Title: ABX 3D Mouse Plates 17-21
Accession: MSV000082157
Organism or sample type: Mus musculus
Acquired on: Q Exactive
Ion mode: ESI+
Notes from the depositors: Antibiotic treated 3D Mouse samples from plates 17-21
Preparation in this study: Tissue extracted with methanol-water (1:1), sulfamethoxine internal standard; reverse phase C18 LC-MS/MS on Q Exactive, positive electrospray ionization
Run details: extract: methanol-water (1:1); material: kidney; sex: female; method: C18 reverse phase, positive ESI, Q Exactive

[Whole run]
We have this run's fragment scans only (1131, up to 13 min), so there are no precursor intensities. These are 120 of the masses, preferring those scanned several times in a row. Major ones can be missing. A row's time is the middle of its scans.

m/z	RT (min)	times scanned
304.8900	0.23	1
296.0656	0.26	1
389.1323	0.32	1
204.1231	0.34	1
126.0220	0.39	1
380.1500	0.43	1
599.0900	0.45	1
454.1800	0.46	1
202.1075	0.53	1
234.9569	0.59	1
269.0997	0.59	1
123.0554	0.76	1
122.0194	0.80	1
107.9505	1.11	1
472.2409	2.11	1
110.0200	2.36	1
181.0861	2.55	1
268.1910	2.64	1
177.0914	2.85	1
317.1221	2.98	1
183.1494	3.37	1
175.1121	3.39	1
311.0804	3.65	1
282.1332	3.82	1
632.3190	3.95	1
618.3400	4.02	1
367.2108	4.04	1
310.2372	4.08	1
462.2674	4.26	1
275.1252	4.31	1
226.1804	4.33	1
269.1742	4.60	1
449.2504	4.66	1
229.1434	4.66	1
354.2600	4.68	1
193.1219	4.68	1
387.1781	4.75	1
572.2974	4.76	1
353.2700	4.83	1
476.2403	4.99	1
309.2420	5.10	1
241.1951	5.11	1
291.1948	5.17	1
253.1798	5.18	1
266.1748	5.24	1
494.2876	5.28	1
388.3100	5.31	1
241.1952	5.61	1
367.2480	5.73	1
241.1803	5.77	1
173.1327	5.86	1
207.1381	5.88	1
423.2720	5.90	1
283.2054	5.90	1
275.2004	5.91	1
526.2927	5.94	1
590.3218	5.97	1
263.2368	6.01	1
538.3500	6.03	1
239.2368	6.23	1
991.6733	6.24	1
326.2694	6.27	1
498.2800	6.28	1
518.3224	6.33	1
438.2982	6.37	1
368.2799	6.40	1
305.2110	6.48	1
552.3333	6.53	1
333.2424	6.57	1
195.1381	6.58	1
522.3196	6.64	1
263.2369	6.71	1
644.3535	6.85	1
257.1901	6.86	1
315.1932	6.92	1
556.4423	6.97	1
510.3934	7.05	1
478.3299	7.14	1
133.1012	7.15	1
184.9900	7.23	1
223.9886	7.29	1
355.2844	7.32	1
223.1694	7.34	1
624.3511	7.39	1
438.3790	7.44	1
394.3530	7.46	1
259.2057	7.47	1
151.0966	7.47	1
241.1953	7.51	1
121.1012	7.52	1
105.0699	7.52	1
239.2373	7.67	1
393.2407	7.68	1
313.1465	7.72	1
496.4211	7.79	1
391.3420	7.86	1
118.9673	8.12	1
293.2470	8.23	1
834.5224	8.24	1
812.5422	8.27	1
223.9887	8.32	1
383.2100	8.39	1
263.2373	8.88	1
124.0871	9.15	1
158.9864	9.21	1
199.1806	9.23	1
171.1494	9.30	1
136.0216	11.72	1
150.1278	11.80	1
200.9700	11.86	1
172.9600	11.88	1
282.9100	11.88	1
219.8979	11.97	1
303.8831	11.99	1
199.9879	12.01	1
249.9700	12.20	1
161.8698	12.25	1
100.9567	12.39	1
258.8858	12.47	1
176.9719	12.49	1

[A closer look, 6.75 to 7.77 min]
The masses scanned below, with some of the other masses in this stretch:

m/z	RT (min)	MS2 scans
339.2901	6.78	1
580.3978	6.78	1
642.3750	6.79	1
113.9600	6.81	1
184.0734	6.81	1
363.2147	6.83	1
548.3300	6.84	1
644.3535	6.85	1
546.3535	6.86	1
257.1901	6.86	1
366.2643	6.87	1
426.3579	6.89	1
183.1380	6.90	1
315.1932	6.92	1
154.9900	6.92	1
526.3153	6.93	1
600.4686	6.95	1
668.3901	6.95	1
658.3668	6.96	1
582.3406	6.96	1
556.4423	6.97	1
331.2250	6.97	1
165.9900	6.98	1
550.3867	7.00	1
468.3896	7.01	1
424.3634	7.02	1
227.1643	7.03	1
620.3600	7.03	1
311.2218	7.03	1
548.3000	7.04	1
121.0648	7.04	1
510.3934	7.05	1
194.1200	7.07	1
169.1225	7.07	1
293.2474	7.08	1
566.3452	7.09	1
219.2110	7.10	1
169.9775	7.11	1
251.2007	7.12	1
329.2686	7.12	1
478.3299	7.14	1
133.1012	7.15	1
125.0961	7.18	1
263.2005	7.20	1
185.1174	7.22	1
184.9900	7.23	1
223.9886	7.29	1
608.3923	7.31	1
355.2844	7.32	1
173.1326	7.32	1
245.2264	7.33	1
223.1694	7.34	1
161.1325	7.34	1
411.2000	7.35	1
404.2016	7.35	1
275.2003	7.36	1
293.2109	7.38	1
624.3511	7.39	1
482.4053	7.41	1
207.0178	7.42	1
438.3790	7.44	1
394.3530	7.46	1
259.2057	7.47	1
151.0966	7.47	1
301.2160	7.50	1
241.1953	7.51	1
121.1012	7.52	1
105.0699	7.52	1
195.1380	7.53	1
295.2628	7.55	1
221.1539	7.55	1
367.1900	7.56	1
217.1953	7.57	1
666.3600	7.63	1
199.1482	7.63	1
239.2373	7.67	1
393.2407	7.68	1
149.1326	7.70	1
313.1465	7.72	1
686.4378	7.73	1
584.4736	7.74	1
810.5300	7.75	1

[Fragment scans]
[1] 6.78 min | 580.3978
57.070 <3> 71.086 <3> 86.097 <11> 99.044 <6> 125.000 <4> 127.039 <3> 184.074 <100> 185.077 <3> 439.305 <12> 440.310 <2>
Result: Probably PC 21:0, C29H58NO8P, as [M+H]+. Confidence 0.73.
Annotated peaks:
  m/z 86.097 C5H12N+
  m/z 99.044 C5H7O2+
  m/z 125.000 C2H6O4P+
  m/z 184.074 C5H15NO4P+

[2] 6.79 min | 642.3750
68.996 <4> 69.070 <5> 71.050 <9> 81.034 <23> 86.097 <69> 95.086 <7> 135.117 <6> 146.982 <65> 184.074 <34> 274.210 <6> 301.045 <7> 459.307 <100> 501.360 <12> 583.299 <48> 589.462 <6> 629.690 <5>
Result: Tentative composition C31H58NNaO9P+. Confidence 0.77. Class: Glycerophospholipids.
Annotated peaks:
  m/z 69.070 C5H9+
  m/z 71.050 C4H7O+
  m/z 81.034 C5H5O+
  m/z 86.097 C5H12N+
  m/z 95.086 C7H11+
  m/z 135.117 C10H15+
  m/z 146.982 C2H5NaO4P+
  m/z 301.045 C10H15NaO7P+
  m/z 583.299 C28H49NaO9P+ (C3H9N lost)

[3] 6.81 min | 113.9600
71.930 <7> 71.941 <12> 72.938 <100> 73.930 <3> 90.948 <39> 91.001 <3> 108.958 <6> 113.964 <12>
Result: Likely inorganic or metal-containing ion. Confidence 0.80.

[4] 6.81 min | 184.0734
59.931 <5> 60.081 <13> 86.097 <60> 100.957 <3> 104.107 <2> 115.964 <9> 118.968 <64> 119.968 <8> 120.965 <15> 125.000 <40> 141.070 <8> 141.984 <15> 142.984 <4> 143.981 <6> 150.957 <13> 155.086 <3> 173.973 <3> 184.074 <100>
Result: Composition C5H15NO4P+; not identified further. Possibly formed in the source.

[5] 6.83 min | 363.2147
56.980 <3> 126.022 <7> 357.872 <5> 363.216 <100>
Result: Tentative composition C19H32NaO5+. Another ion of the same compound would help confirm this.

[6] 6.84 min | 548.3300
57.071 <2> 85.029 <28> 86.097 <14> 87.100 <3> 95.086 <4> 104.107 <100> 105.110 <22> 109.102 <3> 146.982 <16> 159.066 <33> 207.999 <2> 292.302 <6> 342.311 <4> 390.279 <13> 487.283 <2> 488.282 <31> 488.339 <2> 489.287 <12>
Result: Small ions: 159.066 C7H11O4+, 104.107 C5H14NO+, 86.097 C5H12N+, 85.029 C4H5O2+. Possible markers: 104.107 (choline).

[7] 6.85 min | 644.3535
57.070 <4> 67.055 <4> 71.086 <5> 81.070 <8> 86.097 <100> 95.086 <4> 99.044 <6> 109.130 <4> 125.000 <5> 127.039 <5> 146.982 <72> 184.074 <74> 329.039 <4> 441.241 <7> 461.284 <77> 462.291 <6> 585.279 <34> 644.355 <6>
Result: Tentatively the lipid PC 22:2;O2 (C30H56NO10P, [M+Na]+). Confidence 0.73.
Annotated peaks:
  m/z 57.070 C4H9+
  m/z 67.055 C5H7+
  m/z 71.086 C5H11+
  m/z 81.070 C6H9+
  m/z 86.097 C5H12N+
  m/z 99.044 C5H7O2+
  m/z 127.039 C6H7O3+
  m/z 146.982 C2H5NaO4P+
  m/z 441.241 C23H38O6P+
  m/z 461.284 C27H42O4P+
  m/z 585.279 C27H47NaO10P+ (C3H9N lost)
  m/z 644.355 C30H56NNaO10P+ (precursor)

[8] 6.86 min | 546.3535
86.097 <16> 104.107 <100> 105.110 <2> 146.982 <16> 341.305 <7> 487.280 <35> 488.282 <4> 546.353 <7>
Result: Likely formula C26H54NO7P ([M+Na]+, ion C26H54NNaO7P+). Confidence 0.99. Class: Glycerophospholipids.
Annotated peaks:
  m/z 86.097 C5H12N+
  m/z 104.107 C5H14NO+
  m/z 146.982 C2H5NaO4P+
  m/z 341.305 C21H41O3+
  m/z 487.280 C23H45NaO7P+ (C3H9N lost)
  m/z 546.353 C26H54NNaO7P+ (precursor)

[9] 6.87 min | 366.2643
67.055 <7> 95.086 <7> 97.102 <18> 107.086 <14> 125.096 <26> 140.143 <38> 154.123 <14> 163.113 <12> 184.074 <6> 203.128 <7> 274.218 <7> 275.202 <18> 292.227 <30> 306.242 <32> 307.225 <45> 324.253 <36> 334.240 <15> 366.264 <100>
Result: Composition C21H36NO4+; not identified further. Confidence 0.99.
Annotated peaks:
  m/z 67.055 C5H7+
  m/z 95.086 C7H11+
  m/z 97.102 C7H13+
  m/z 107.086 C8H11+
  m/z 125.096 C8H13O+
  m/z 140.143 C9H18N+
  m/z 154.123 C9H16NO+
  m/z 203.128 C10H19O4+
  m/z 274.218 C18H28NO+ (C3H8O3 lost)
  m/z 275.202 C18H27O2+ (C3H9NO2 lost)
  m/z 292.227 C18H30NO2+ (C3H6O2 lost)
  m/z 306.242 C19H32NO2+ (C2H4O2 lost)
  m/z 324.253 C19H34NO3+ (C2H2O lost)
  m/z 366.264 C21H36NO4+ (precursor)

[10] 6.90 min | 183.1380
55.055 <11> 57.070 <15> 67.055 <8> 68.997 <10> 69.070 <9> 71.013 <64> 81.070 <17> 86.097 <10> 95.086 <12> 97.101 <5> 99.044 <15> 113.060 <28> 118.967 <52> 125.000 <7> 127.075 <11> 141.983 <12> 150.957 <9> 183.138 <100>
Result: Mass differences fit C4H8 to 127.075. Small ions: 127.075 C7H11O2+, 113.060 C6H9O2+, 99.044 C5H7O2+, 97.101 C7H13+, 95.086 C7H11+, 81.070 C6H9+, 71.013 C3H3O2+, 69.070 C5H9+, 67.055 C5H7+, 57.070 C4H9+, 55.055 C4H7+.

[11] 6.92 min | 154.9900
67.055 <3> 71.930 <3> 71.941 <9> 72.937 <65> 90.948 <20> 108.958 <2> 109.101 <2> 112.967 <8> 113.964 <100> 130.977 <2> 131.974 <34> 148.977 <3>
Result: Likely inorganic or metal-containing ion. Confidence 0.80.

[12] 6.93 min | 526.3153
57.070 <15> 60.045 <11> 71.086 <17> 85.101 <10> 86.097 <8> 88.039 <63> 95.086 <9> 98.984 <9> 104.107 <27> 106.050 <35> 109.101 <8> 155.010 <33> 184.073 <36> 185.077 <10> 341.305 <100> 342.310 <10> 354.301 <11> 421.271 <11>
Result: Tentatively the lipid LPS 18:0 (C24H48NO9P, [M+H]+). Confidence 0.92.
Annotated peaks:
  m/z 57.070 C4H9+
  m/z 60.045 C2H6NO+
  m/z 71.086 C5H11+
  m/z 85.101 C6H13+
  m/z 86.097 C5H12N+
  m/z 88.039 C3H6NO2+
  m/z 95.086 C7H11+
  m/z 98.984 H4O4P+
  m/z 104.107 C5H14NO+
  m/z 106.050 C3H8NO3+
  m/z 109.101 C8H13+
  m/z 155.010 C3H8O5P+
  m/z 184.073 C5H15NO4P+
  m/z 341.305 C21H41O3+
  m/z 354.301 C21H40NO3+
  m/z 421.271 C21H42O6P+

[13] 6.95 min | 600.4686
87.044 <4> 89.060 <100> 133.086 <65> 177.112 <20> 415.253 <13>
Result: Likely Polidocanol, CCCCCCCCCCCCOCCOCCOCCOCCOCCOCCOCCOCCOCCO or a close isomer (C30H62O10, [M+NH4]+). Confidence 0.86. Class: Organooxygen compounds.
Annotated peaks:
  m/z 89.060 C4H9O2+
  m/z 133.086 C6H13O3+
  m/z 177.112 C8H17O4+
  m/z 415.253 C18H39O10+

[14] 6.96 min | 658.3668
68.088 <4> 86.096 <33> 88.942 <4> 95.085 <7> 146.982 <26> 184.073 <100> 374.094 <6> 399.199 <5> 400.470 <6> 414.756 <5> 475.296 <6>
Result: Tentative composition C31H58NNaO10P+. A better scan would help confirm this. Confidence 0.65.
Annotated peaks:
  m/z 86.096 C5H12N+
  m/z 95.085 C7H11+
  m/z 146.982 C2H5NaO4P+

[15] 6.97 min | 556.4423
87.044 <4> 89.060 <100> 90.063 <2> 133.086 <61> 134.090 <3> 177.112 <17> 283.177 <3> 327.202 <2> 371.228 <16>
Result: Likely Octaethylene glycol monododecyl ether, CCCCCCCCCCCCOCCOCCOCCOCCOCCOCCOCCOCCO or a close isomer (C28H58O9, [M+NH4]+). Confidence 0.74. Class: Organooxygen compounds.
Annotated peaks:
  m/z 89.060 C4H9O2+
  m/z 133.086 C6H13O3+
  m/z 177.112 C8H17O4+
  m/z 371.228 C16H35O9+

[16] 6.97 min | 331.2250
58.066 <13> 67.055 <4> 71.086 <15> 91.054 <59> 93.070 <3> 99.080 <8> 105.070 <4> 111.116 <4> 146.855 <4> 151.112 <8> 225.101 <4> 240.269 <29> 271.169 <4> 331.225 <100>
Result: Tentative composition C19H32NaO3+. Another ion of the same compound would help confirm this. Confidence 0.80.
Annotated peaks:
  m/z 67.055 C5H7+
  m/z 71.086 C5H11+
  m/z 91.054 C7H7+
  m/z 93.070 C7H9+
  m/z 99.080 C6H11O+
  m/z 105.070 C8H9+
  m/z 111.116 C8H15+
  m/z 151.112 C10H15O+
  m/z 331.225 C19H32NaO3+ (precursor)

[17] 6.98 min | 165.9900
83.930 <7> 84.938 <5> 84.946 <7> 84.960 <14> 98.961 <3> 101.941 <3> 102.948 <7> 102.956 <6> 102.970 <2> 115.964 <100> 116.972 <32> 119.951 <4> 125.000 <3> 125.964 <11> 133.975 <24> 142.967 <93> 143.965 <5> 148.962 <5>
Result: Likely inorganic or metal-containing ion. Confidence 0.80.

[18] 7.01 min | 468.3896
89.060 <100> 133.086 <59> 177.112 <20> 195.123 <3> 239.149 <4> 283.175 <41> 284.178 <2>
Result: Likely formula C24H50O7 ([M+NH4]+, ion C24H54NO7+). Confidence 0.84. Class: Organooxygen compounds.
Possible structures for C24H50O7 [M+NH4]+ (probability):
  Hexaethylene glycol monododecyl ether, CCCCCCCCCCCCOCCOCCOCCOCCOCCOCCO (0.38)
  CCCCCCCCCCC(C)OCCOCCOCCOCCOCCOCCO (in silico) (0.05)
  other (0.57)
Annotated peaks:
  m/z 283.175 C12H27O7+

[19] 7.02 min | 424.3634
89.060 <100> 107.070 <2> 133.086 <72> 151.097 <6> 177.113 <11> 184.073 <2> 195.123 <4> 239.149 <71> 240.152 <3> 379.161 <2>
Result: Likely Laureth-5, CCCCCCCCCCCCOCCOCCOCCOCCOCCO or a close isomer (C22H46O6, [M+NH4]+). Confidence 0.78. Class: Organooxygen compounds.
Possible structures for C22H46O6 [M+NH4]+ (probability):
  Laureth-5, CCCCCCCCCCCCOCCOCCOCCOCCOCCO (0.49)
  CCCCCCCCCCC(C)OCCOCCOCCOCCOCCO (0.17)
  CCCCCCCCCC(CC)OCCOCCOCCOCCOCCO (0.09)
  CCCCCCCC(CCCC)OCCOCCOCCOCCOCCO (0.04)
  other (0.21)
Annotated peaks:
  m/z 151.097 C6H15O4+
  m/z 195.123 C8H19O5+
  m/z 239.149 C10H23O6+

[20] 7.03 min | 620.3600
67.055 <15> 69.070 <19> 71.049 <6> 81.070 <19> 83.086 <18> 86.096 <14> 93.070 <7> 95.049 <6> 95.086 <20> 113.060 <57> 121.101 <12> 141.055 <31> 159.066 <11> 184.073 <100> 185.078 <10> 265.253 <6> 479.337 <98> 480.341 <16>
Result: Small ions: 141.055 C7H9O3+, 121.101 C9H13+, 113.060 C6H9O2+, 95.086 C7H11+, 95.049 C6H7O+, 93.070 C7H9+, 86.096 C5H12N+, 83.086 C6H11+, 81.070 C6H9+, 71.049 C4H7O+, 69.070 C5H9+, 67.055 C5H7+. Candidate ion formulas, none certain: C37H50NO7+ 0.24.

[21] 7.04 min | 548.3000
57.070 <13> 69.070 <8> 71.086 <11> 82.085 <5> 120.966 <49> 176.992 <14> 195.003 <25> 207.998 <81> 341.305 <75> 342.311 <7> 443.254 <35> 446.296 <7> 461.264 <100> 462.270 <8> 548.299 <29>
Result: Small ions: 71.086 C5H11+, 69.070 C5H9+, 57.070 C4H9+.

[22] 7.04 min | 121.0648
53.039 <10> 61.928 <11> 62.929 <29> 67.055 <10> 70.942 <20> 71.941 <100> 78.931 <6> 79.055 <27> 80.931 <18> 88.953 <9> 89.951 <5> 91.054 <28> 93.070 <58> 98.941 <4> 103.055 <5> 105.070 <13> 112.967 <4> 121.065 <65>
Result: Composition C8H9O+; not identified further. A better scan would help confirm this.

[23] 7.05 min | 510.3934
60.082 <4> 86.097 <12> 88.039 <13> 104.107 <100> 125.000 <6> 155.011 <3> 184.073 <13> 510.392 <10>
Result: Likely formula C26H56NO6P ([M+H]+, ion C26H57NO6P+). Confidence 0.89. Class: Glycerophospholipids.
Annotated peaks:
  m/z 86.097 C5H12N+
  m/z 88.039 C3H6NO2+
  m/z 104.107 C5H14NO+
  m/z 125.000 C2H6O4P+
  m/z 184.073 C5H15NO4P+
  m/z 510.392 C26H57NO6P+ (precursor)

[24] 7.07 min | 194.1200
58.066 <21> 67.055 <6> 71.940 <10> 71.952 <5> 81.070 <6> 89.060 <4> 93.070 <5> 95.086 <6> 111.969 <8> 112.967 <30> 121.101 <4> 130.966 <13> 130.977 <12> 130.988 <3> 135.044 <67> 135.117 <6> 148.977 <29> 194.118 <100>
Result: Likely formula C11H15NO2 ([M+H]+, ion C11H16NO2+).

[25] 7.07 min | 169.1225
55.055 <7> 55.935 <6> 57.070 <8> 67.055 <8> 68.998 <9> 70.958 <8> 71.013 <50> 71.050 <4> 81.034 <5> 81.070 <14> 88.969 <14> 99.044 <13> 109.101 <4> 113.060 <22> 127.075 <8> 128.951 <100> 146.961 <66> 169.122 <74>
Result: Likely formula C10H16O2 ([M+H]+, ion C10H17O2+). Much of the strong signal is not assigned to this ion.

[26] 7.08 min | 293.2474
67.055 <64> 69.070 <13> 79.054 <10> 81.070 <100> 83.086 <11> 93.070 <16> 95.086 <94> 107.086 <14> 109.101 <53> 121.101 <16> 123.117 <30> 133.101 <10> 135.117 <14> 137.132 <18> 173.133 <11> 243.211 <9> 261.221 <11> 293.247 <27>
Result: Tentatively the lipid FA 18:3 methyl ester (C19H32O2, [M+H]+). Confidence 0.59.
Annotated peaks:
  m/z 67.055 C5H7+
  m/z 69.070 C5H9+
  m/z 79.054 C6H7+
  m/z 81.070 C6H9+
  m/z 83.086 C6H11+
  m/z 93.070 C7H9+
  m/z 95.086 C7H11+
  m/z 107.086 C8H11+
  m/z 109.101 C8H13+
  m/z 121.101 C9H13+
  m/z 123.117 C9H15+
  m/z 133.101 C10H13+
  m/z 135.117 C10H15+
  m/z 137.132 C10H17+
  m/z 243.211 C18H27+
  m/z 261.221 C18H29O+ (CH4O lost)
  m/z 293.247 C19H33O2+ (precursor)

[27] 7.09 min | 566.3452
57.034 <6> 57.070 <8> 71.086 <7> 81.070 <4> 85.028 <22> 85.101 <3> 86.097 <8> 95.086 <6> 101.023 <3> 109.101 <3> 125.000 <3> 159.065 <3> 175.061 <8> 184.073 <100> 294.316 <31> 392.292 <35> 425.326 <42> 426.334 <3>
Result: Tentative composition C27H53NO9P+. Confidence 0.67.
Annotated peaks:
  m/z 57.034 C3H5O+
  m/z 57.070 C4H9+
  m/z 71.086 C5H11+
  m/z 85.028 C4H5O2+
  m/z 86.097 C5H12N+
  m/z 95.086 C7H11+
  m/z 175.061 C7H11O5+
  m/z 184.073 C5H15NO4P+
  m/z 294.316 C20H40N+
  m/z 392.292 C20H43NO4P+
  m/z 425.326 C25H45O5+

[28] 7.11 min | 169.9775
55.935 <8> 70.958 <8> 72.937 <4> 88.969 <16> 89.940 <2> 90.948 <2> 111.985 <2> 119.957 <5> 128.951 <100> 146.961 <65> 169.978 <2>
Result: Likely inorganic or metal-containing ion. Confidence 0.80.

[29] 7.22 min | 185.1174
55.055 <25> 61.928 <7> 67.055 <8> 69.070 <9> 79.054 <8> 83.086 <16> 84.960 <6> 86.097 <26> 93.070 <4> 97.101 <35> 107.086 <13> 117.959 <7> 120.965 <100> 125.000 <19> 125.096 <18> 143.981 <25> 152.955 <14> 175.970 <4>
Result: Mass differences fit C2H4O2 to 125.096. Small ions: 125.096 C8H13O+, 107.086 C8H11+, 97.101 C7H13+, 83.086 C6H11+, 79.054 C6H7+, 69.070 C5H9+, 67.055 C5H7+, 55.055 C4H7+.

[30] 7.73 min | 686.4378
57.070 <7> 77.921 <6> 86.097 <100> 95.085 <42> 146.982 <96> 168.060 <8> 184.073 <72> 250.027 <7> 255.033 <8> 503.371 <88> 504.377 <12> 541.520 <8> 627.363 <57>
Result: Probably PC 26:1;O, C34H66NO9P, as [M+Na]+. Confidence 0.84.
Annotated peaks:
  m/z 57.070 C4H9+
  m/z 86.097 C5H12N+
  m/z 95.085 C7H11+
  m/z 146.982 C2H5NaO4P+
  m/z 503.371 C29H52NaO5+
  m/z 627.363 C31H57NaO9P+ (C3H9N lost)

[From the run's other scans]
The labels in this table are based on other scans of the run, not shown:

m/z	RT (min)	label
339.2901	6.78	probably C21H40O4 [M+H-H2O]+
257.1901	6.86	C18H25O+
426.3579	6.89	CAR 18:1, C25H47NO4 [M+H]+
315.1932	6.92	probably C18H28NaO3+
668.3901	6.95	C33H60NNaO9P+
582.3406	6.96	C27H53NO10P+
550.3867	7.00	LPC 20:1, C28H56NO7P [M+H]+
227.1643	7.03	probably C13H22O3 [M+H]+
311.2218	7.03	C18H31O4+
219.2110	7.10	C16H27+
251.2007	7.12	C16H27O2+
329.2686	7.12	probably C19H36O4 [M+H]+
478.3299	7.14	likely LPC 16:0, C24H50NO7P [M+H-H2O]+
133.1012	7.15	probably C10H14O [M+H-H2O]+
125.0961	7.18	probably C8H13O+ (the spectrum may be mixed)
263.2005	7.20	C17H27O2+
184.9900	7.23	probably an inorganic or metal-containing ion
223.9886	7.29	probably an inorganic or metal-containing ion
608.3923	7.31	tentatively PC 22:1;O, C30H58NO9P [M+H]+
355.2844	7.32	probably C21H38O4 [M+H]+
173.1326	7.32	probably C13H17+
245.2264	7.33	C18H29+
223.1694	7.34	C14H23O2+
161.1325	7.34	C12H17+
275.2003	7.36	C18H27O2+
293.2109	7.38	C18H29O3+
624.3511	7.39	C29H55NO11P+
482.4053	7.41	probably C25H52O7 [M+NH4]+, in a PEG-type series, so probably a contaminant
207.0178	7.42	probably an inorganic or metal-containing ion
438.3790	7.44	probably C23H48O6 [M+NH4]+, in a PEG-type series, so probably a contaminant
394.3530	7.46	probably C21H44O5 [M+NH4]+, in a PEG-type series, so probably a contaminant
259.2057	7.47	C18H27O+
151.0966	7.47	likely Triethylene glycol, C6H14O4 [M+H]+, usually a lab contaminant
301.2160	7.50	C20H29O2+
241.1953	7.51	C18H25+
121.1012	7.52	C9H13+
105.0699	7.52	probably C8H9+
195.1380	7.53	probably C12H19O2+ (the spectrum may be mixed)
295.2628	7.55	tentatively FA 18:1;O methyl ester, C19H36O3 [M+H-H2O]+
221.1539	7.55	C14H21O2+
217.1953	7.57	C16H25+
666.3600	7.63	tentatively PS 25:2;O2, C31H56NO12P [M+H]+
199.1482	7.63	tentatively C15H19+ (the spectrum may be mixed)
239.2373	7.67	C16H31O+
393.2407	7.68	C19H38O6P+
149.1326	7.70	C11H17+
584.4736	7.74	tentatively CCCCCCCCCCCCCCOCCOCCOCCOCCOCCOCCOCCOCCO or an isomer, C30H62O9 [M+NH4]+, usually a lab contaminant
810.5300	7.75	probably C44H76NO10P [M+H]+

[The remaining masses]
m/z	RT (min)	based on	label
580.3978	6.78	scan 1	likely PC 21:0, C29H58NO8P [M+H]+
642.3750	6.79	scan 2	tentatively C31H58NNaO9P+
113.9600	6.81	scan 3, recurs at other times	probably an inorganic or metal-containing ion (perhaps background, or a peak's tail)
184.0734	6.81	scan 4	probably C5H15NO4P+
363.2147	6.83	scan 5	tentatively C19H32NaO5+
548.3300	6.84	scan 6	no label
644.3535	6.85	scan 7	tentatively PC 22:2;O2, C30H56NO10P [M+Na]+
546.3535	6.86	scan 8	probably C26H54NO7P [M+Na]+
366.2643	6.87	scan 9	C21H36NO4+
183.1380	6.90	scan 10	no label
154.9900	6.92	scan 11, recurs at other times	probably an inorganic or metal-containing ion (perhaps background, or a peak's tail)
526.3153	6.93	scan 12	tentatively LPS 18:0, C24H48NO9P [M+H]+
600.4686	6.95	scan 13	likely Polidocanol or an isomer, C30H62O10 [M+NH4]+, usually a lab contaminant
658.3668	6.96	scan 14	tentatively C31H58NNaO10P+
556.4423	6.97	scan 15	likely Octaethylene glycol monododecyl ether or an isomer, C28H58O9 [M+NH4]+, usually a lab contaminant
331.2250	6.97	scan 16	tentatively C19H32NaO3+
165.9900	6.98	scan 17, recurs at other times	probably an inorganic or metal-containing ion (perhaps background, or a peak's tail)
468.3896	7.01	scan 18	probably C24H50O7 [M+NH4]+, in a PEG-type series, so probably a contaminant
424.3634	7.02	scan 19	likely Laureth-5 or an isomer, C22H46O6 [M+NH4]+, usually a lab contaminant
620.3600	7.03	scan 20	no label
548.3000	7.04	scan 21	no label
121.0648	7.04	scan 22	probably C8H9O+
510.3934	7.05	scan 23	probably C26H56NO6P [M+H]+
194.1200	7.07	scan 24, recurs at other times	probably C11H15NO2 [M+H]+ (perhaps background, or a peak's tail)
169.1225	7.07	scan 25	probably C10H16O2 [M+H]+ (the spectrum may be mixed)
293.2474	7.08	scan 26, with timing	tentatively FA 18:3 methyl ester, C19H32O2 [M+H]+, though it may just be [M+H-2H2O]+ of the molecule that gives 329.2686 (C19H36O4)
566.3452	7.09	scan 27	tentatively C27H53NO9P+
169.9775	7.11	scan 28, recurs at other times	probably an inorganic or metal-containing ion (perhaps background, or a peak's tail)
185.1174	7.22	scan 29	no label
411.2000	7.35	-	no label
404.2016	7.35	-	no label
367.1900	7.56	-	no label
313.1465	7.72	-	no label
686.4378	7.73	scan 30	likely PC 26:1;O, C34H66NO9P [M+Na]+